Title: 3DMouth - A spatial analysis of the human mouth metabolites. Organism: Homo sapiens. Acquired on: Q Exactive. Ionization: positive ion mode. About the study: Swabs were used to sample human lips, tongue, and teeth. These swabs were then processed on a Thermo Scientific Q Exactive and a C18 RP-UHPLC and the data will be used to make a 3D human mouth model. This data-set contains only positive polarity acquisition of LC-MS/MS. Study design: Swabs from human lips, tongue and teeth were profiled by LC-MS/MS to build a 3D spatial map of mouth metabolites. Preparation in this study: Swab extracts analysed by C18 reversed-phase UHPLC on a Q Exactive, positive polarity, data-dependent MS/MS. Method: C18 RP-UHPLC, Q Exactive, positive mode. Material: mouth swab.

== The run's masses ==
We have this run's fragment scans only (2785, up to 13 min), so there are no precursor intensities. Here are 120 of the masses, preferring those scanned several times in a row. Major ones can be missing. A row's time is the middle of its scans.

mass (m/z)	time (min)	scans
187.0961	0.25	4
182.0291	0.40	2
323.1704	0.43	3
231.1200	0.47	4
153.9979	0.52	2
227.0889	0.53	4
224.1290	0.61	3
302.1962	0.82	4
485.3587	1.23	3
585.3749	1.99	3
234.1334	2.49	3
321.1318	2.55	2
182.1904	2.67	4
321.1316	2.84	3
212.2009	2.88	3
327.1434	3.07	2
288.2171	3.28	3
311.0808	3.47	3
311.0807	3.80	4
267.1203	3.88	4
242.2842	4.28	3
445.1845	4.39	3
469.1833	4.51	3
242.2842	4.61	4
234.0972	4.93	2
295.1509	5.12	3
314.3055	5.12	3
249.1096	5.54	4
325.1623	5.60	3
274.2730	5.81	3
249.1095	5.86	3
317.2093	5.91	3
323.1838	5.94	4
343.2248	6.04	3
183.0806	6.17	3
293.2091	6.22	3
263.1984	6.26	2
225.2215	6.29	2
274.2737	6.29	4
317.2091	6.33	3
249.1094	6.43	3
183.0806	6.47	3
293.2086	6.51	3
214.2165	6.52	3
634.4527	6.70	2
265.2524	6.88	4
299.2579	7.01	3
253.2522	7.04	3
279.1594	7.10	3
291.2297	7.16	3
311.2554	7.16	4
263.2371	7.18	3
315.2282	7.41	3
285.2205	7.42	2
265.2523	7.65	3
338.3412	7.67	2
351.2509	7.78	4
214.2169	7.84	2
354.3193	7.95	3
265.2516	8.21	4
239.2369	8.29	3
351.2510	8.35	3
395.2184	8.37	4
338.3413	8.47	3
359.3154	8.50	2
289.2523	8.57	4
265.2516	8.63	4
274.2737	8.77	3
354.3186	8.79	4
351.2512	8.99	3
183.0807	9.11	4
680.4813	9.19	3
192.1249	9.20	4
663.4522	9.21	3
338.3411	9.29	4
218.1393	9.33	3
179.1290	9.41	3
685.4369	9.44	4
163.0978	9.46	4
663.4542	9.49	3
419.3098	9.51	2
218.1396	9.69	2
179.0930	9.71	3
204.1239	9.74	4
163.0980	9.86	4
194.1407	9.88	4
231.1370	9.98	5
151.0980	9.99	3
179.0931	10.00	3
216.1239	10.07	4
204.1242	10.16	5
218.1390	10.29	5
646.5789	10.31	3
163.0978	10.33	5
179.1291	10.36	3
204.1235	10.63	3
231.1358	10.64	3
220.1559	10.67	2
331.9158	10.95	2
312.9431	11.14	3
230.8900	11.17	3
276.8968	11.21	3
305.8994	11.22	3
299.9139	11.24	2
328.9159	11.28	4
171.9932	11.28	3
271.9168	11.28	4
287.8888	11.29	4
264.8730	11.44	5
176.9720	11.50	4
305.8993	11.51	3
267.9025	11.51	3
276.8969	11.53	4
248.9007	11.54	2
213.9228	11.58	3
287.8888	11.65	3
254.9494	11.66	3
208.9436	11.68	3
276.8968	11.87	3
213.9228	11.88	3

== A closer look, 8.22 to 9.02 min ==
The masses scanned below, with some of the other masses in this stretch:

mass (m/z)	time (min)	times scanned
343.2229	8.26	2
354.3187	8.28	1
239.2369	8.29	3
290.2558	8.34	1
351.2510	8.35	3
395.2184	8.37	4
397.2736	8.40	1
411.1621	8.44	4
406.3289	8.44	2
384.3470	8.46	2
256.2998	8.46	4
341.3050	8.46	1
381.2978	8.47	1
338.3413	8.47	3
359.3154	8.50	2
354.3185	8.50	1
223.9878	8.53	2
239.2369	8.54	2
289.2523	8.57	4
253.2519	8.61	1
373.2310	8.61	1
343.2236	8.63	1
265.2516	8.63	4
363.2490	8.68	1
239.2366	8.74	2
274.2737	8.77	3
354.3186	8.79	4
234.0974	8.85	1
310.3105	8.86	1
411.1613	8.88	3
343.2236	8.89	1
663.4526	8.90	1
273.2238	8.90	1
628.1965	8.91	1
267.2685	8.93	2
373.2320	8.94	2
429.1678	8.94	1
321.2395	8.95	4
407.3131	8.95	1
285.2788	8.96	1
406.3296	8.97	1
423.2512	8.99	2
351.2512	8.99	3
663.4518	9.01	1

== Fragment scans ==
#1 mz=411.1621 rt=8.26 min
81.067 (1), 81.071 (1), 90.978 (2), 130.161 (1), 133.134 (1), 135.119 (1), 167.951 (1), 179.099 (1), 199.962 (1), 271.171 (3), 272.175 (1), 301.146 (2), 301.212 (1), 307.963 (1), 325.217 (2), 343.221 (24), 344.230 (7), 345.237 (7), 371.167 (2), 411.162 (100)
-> Ion formula probably C18H28NaO9+. Another ion of the same compound would help confirm this.

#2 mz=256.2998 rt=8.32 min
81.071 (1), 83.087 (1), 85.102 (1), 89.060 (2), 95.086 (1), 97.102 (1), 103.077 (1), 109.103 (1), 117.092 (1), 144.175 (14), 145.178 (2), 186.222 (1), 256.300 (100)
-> The ion is C17H38N+. Estimated probability 1.00.
Fragment ions: 83.087 C6H11+ | 85.102 C6H13+ | 97.102 C7H13+ | 144.175 C9H22N+ | 186.222 C12H28N+ loss of C5H10 | 256.300 C17H38N+ (precursor)

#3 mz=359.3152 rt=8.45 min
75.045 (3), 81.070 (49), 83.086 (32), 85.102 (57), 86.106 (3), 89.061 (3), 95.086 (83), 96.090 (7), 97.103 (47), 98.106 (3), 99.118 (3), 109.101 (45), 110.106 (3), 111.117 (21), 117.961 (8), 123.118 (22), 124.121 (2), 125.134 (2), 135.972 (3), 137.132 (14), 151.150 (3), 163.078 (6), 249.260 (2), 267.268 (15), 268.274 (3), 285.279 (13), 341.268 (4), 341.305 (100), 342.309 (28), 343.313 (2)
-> Level 3: C21H42O4 | [M+H]+ | MG 18:0 or isomer. Branching and the place of the chain on the backbone are not determined.
Fragment ions: 75.045 C3H7O2+ | 81.070 C6H9+ | 83.086 C6H11+ | 85.102 C6H13+ | 95.086 C7H11+ | 97.103 C7H13+ | 99.118 C7H15+ | 109.101 C8H13+ | 111.117 C8H15+ | 123.118 C9H15+ | 125.134 C9H17+ | 137.132 C10H17+ | 151.150 C11H19+ | 249.260 C18H33+ | 267.268 C18H35O+ loss of C3H8O3 | 285.279 C18H37O2+ loss of C3H6O2 | 341.305 C21H41O3+ loss of H2O

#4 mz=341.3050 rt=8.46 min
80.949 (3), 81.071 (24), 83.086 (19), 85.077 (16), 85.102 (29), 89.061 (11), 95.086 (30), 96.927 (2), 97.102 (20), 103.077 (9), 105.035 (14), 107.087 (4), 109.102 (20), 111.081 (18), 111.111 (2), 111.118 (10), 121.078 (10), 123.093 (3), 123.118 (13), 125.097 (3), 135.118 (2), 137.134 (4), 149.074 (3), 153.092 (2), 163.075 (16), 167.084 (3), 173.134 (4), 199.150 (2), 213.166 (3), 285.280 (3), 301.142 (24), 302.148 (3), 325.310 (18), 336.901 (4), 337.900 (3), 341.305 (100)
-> Appears at about the same time as scan 3, and together they fit one molecule, C21H42O4, as [M+H]+ there and [M+H-H2O]+ here. Likely the lipid MG 18:0 (C21H42O4, [M+H-H2O]+). Estimated probability 0.73.
Fragment ions: 81.071 C6H9+ | 83.086 C6H11+ | 85.102 C6H13+ | 95.086 C7H11+ | 97.102 C7H13+ | 103.077 C5H11O2+ | 107.087 C8H11+ | 109.102 C8H13+ | 111.081 C7H11O+ | 111.118 C8H15+ | 123.118 C9H15+ | 125.097 C8H13O+ | 135.118 C10H15+ | 137.134 C10H17+ | 153.092 C9H13O2+ | 173.134 C13H17+ | 285.280 C18H37O2+ loss of C3H4O | 341.305 C21H41O3+ (precursor)

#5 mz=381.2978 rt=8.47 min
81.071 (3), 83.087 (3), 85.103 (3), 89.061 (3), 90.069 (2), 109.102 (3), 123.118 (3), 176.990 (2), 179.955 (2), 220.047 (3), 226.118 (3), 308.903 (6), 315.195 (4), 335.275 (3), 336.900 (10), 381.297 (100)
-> Appears at about the same time as scan 3, and together they fit one molecule, C21H42O4, as [M+H]+ there and [M+Na]+ here. So this ion is probably C21H42NaO4+.

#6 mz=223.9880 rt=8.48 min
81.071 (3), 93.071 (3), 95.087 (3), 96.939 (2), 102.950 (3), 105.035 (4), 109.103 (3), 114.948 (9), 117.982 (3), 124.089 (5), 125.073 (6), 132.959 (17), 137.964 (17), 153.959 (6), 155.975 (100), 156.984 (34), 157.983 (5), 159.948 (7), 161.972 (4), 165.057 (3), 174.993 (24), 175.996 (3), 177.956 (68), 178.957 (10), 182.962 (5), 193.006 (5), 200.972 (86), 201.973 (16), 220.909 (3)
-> Reads as inorganic or metal-containing ion. Estimated probability 0.80.

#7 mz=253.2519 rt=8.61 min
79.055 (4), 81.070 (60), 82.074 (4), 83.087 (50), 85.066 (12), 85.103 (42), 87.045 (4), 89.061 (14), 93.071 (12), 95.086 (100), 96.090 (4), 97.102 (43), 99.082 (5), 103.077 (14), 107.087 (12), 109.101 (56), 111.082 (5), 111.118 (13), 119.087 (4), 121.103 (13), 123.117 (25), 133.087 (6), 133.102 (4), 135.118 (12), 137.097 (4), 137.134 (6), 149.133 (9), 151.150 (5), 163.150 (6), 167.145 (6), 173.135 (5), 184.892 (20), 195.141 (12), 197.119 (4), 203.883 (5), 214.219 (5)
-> Ion formula probably C17H33O+. This scan alone may not settle the call. Estimated probability 0.82.
Fragment ions: 79.055 C6H7+ | 81.070 C6H9+ | 83.087 C6H11+ | 85.066 C5H9O+ | 85.103 C6H13+ | 93.071 C7H9+ | 95.086 C7H11+ | 97.102 C7H13+ | 99.082 C6H11O+ | 107.087 C8H11+ | 109.101 C8H13+ | 111.082 C7H11O+ | 111.118 C8H15+ | 121.103 C9H13+ | 123.117 C9H15+ | 135.118 C10H15+ | 137.134 C10H17+ | 151.150 C11H19+
Structure candidates for C17H34O2 [M+H-H2O]+, most likely first: 5-hydroxyheptadecan-2-one, CCCCCCCCCCCCC(O)CCC(C)=O, p=13% | 2-hydroxyheptadecan-4-one, CCCCCCCCCCCCCC(=O)CC(C)O, p=4% | other, p=83%

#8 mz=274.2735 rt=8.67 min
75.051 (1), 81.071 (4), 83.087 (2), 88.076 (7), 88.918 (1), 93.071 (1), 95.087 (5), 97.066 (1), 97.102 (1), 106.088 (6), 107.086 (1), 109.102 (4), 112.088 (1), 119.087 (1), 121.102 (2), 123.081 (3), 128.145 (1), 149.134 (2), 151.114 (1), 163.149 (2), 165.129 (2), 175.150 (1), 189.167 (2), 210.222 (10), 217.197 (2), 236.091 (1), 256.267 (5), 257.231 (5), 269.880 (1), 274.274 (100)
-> Ion formula probably C16H36NO2+. Estimated probability 0.86.
Fragment ions: 81.071 C6H9+ | 83.087 C6H11+ | 88.076 C4H10NO+ | 93.071 C7H9+ | 95.087 C7H11+ | 97.066 C6H9O+ | 97.102 C7H13+ | 106.088 C4H12NO2+ | 107.086 C8H11+ | 109.102 C8H13+ | 121.102 C9H13+ | 128.145 C8H18N+ | 149.134 C11H17+ | 210.222 C14H28N+ | 274.274 C16H36NO2+ (precursor)
Structure candidates, most likely first: Palmitic acid, CCCCCCCCCCCCCCCC(=O)O as [M+NH4]+, p=26% | Lauryldiethanolamine, CCCCCCCCCCCCN(CCO)CCO as [M+H]+, p=5% | other, p=69%

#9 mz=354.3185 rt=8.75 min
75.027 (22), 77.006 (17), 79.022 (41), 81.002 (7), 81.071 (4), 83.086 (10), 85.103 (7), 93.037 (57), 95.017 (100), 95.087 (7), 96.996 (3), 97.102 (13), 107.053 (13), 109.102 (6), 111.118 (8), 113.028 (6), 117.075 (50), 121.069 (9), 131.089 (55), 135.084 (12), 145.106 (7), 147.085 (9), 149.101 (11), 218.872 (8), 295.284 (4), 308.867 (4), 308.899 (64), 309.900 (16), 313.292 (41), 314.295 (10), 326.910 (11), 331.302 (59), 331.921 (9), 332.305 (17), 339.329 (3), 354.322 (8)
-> Fragments with one fitting formula: 111.118 C8H15+, 109.102 C8H13+, 97.102 C7H13+, 95.087 C7H11+, 85.103 C6H13+, 83.086 C6H11+. No confident formula. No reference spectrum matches.

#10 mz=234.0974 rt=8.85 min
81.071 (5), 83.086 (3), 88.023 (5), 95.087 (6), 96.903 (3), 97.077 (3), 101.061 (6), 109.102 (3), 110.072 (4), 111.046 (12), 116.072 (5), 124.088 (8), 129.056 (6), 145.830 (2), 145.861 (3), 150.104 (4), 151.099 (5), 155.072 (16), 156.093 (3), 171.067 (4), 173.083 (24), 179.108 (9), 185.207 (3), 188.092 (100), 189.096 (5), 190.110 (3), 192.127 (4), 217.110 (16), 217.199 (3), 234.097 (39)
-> Likely formula C9H15NO6 ([M+H]+, ion C9H16NO6+). Estimated probability 0.70.
Fragment ions: 81.071 C6H9+ | 95.087 C7H11+ | 101.061 C5H9O2+ | 111.046 C6H7O2+ | 116.072 C5H10NO2+ | 129.056 C6H9O3+ | 171.067 C8H11O4+ loss of CH5NO2 | 188.092 C8H14NO4+ loss of CH2O2 | 234.097 C9H16NO6+ (precursor)

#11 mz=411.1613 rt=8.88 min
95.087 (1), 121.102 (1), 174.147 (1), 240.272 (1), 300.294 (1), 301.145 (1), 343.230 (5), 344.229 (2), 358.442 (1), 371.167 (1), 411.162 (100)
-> Ion formula probably C18H28NaO9+. Another ion of the same compound would help confirm this.

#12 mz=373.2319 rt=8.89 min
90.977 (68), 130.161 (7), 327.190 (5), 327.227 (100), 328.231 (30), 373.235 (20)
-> Precursor loses CH2O2 to 327.227. Fragments with one fitting formula: 130.161 C8H20N+. No confident formula. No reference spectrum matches.

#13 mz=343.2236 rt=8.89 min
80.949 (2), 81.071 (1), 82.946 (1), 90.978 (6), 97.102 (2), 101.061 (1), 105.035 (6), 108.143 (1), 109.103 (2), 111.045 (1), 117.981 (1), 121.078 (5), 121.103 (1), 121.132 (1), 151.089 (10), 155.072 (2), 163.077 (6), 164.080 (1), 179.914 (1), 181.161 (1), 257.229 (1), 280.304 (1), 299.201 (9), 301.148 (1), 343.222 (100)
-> Fragments with one fitting formula: 121.103 C9H13+, 111.045 C6H7O2+, 109.103 C8H13+, 101.061 C5H9O2+, 97.102 C7H13+, 81.071 C6H9+. No confident formula. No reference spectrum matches.

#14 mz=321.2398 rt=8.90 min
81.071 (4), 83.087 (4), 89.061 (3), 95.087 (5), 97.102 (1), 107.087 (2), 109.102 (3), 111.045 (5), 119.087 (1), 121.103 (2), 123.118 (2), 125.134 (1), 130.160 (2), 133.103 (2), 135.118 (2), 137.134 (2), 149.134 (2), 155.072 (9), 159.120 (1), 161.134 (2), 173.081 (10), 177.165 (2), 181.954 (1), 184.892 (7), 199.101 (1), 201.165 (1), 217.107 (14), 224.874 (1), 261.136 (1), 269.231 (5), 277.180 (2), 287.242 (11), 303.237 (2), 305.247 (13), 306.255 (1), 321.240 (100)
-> Ion formula probably C18H34NaO3+. This scan alone may not settle the call.

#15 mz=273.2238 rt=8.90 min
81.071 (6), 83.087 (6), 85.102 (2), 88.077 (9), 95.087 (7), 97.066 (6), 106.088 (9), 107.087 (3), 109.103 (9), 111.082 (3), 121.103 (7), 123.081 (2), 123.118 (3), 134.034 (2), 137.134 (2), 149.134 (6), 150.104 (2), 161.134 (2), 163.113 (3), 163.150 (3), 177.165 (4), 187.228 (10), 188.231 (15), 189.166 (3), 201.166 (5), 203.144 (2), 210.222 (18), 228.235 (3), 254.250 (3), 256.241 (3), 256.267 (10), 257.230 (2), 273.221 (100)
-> Ion formula probably C19H29O+.

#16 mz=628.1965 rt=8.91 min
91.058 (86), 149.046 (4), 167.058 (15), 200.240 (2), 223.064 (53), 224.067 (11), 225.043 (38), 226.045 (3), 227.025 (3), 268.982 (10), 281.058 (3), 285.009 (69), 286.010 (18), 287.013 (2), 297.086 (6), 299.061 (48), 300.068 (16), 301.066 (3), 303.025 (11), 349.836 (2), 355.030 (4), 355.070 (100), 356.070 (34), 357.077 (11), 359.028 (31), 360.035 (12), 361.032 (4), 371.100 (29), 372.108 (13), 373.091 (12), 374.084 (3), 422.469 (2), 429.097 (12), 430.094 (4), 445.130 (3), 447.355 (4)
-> Reads as siloxane background ion. Estimated probability 0.95.

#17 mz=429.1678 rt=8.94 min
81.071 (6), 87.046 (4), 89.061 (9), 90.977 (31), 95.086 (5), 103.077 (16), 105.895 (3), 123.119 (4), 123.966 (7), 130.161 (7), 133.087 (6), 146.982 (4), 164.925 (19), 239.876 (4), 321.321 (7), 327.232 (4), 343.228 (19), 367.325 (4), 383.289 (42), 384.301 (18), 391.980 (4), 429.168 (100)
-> Fragments with one fitting formula: 133.087 C6H13O3+, 130.161 C8H20N+, 123.119 C9H15+, 103.077 C5H11O2+, 95.086 C7H11+, 89.061 C4H9O2+, 87.046 C4H7O2+, 81.071 C6H9+. Often a marker: 89.061 (polyethylene glycol unit); isomers are possible. No confident formula. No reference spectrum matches.

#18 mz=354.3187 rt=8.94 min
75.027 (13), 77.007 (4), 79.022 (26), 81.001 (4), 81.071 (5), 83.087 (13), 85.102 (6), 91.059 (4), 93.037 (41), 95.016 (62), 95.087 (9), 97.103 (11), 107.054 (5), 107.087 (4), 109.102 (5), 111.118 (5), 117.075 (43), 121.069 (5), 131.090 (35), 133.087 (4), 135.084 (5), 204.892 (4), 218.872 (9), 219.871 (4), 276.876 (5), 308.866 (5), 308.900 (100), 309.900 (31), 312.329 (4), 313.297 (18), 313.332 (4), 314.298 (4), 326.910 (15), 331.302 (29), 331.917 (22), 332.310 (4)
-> Fragments with one fitting formula: 111.118 C8H15+, 97.103 C7H13+, 95.087 C7H11+, 85.102 C6H13+, 83.087 C6H11+. No confident formula. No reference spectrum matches.

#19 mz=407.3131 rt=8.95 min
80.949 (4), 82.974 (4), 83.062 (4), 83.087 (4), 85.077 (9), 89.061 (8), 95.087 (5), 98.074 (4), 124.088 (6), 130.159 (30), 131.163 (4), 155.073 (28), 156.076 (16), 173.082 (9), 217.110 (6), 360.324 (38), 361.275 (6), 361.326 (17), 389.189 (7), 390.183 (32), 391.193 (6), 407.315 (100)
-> Fragments with one fitting formula: 130.159 C8H20N+, 95.087 C7H11+, 89.061 C4H9O2+, 85.077 C4H9N2+, 83.087 C6H11+, 83.062 C4H7N2+. Often a marker: 89.061 (polyethylene glycol unit); isomers are possible. No confident formula. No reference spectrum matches.

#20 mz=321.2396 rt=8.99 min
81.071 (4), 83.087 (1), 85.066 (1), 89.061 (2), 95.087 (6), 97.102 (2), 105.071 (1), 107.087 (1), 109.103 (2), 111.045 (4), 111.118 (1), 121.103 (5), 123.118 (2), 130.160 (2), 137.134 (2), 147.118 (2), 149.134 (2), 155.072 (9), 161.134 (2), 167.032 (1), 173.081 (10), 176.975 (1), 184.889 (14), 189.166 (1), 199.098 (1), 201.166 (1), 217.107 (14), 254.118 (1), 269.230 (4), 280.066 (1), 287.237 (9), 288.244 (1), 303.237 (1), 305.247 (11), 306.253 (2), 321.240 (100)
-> Ion formula probably C18H34NaO3+. This scan alone may not settle the call.

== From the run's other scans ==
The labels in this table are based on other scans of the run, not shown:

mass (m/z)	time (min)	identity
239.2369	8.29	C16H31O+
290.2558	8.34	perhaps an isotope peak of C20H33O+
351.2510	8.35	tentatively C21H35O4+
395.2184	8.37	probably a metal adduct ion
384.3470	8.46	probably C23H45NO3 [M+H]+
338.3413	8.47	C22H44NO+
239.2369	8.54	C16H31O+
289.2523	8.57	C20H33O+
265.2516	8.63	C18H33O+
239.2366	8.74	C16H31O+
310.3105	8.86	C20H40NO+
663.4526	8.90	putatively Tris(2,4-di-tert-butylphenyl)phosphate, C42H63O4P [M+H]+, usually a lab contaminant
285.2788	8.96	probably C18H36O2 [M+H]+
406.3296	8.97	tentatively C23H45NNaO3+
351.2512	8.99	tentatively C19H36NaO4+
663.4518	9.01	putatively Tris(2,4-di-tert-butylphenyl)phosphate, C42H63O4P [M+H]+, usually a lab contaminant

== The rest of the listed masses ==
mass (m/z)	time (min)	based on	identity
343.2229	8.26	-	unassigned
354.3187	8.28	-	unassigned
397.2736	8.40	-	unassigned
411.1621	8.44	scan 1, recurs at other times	tentatively C18H28NaO9+ (perhaps background, or a peak's tail)
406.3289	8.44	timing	probably [M+Na]+ of the molecule that gives 384.3470 (C23H45NO3)
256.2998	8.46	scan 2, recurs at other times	C17H38N+ (perhaps background, or a peak's tail)
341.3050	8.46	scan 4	likely MG 18:0, C21H42O4 [M+H-H2O]+
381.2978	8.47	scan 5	tentatively C21H42NaO4+
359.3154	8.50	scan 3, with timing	probably [M+H]+ of the molecule that gives 341.3050 (likely MG 18:0)
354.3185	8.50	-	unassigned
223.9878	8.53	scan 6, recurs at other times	probably an inorganic or metal-containing ion (perhaps background, or a peak's tail)
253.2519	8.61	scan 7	tentatively C17H33O+
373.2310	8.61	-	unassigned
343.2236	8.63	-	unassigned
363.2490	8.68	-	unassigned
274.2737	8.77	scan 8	tentatively C16H36NO2+
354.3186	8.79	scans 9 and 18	unassigned
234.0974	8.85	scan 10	probably C9H15NO6 [M+H]+
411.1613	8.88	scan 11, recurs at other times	tentatively C18H28NaO9+ (perhaps background, or a peak's tail)
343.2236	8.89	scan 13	unassigned
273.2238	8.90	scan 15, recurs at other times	tentatively C19H29O+ (perhaps background, or a peak's tail)
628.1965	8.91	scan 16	probably a siloxane background ion
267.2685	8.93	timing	probably [M+H-H2O]+ of the molecule that gives 285.2788 (C18H36O2)
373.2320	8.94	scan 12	unassigned
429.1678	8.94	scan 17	unassigned
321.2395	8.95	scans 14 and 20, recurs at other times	tentatively C18H34NaO3+ (perhaps background, or a peak's tail)
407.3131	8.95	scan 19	unassigned
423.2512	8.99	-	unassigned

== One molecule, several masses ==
- At 8.46 min, 2 masses probably come from one molecule, C23H45NO3: 384.3470 [M+H]+ and 406.3289 [M+Na]+.
- At 8.46 min, 2 masses probably come from one molecule, likely MG 18:0 (C21H42O4): 341.3050 [M+H-H2O]+ and 359.3154 [M+H]+.
- At 8.96 min, 2 masses probably come from one molecule, C18H36O2: 285.2788 [M+H]+ and 267.2685 [M+H-H2O]+.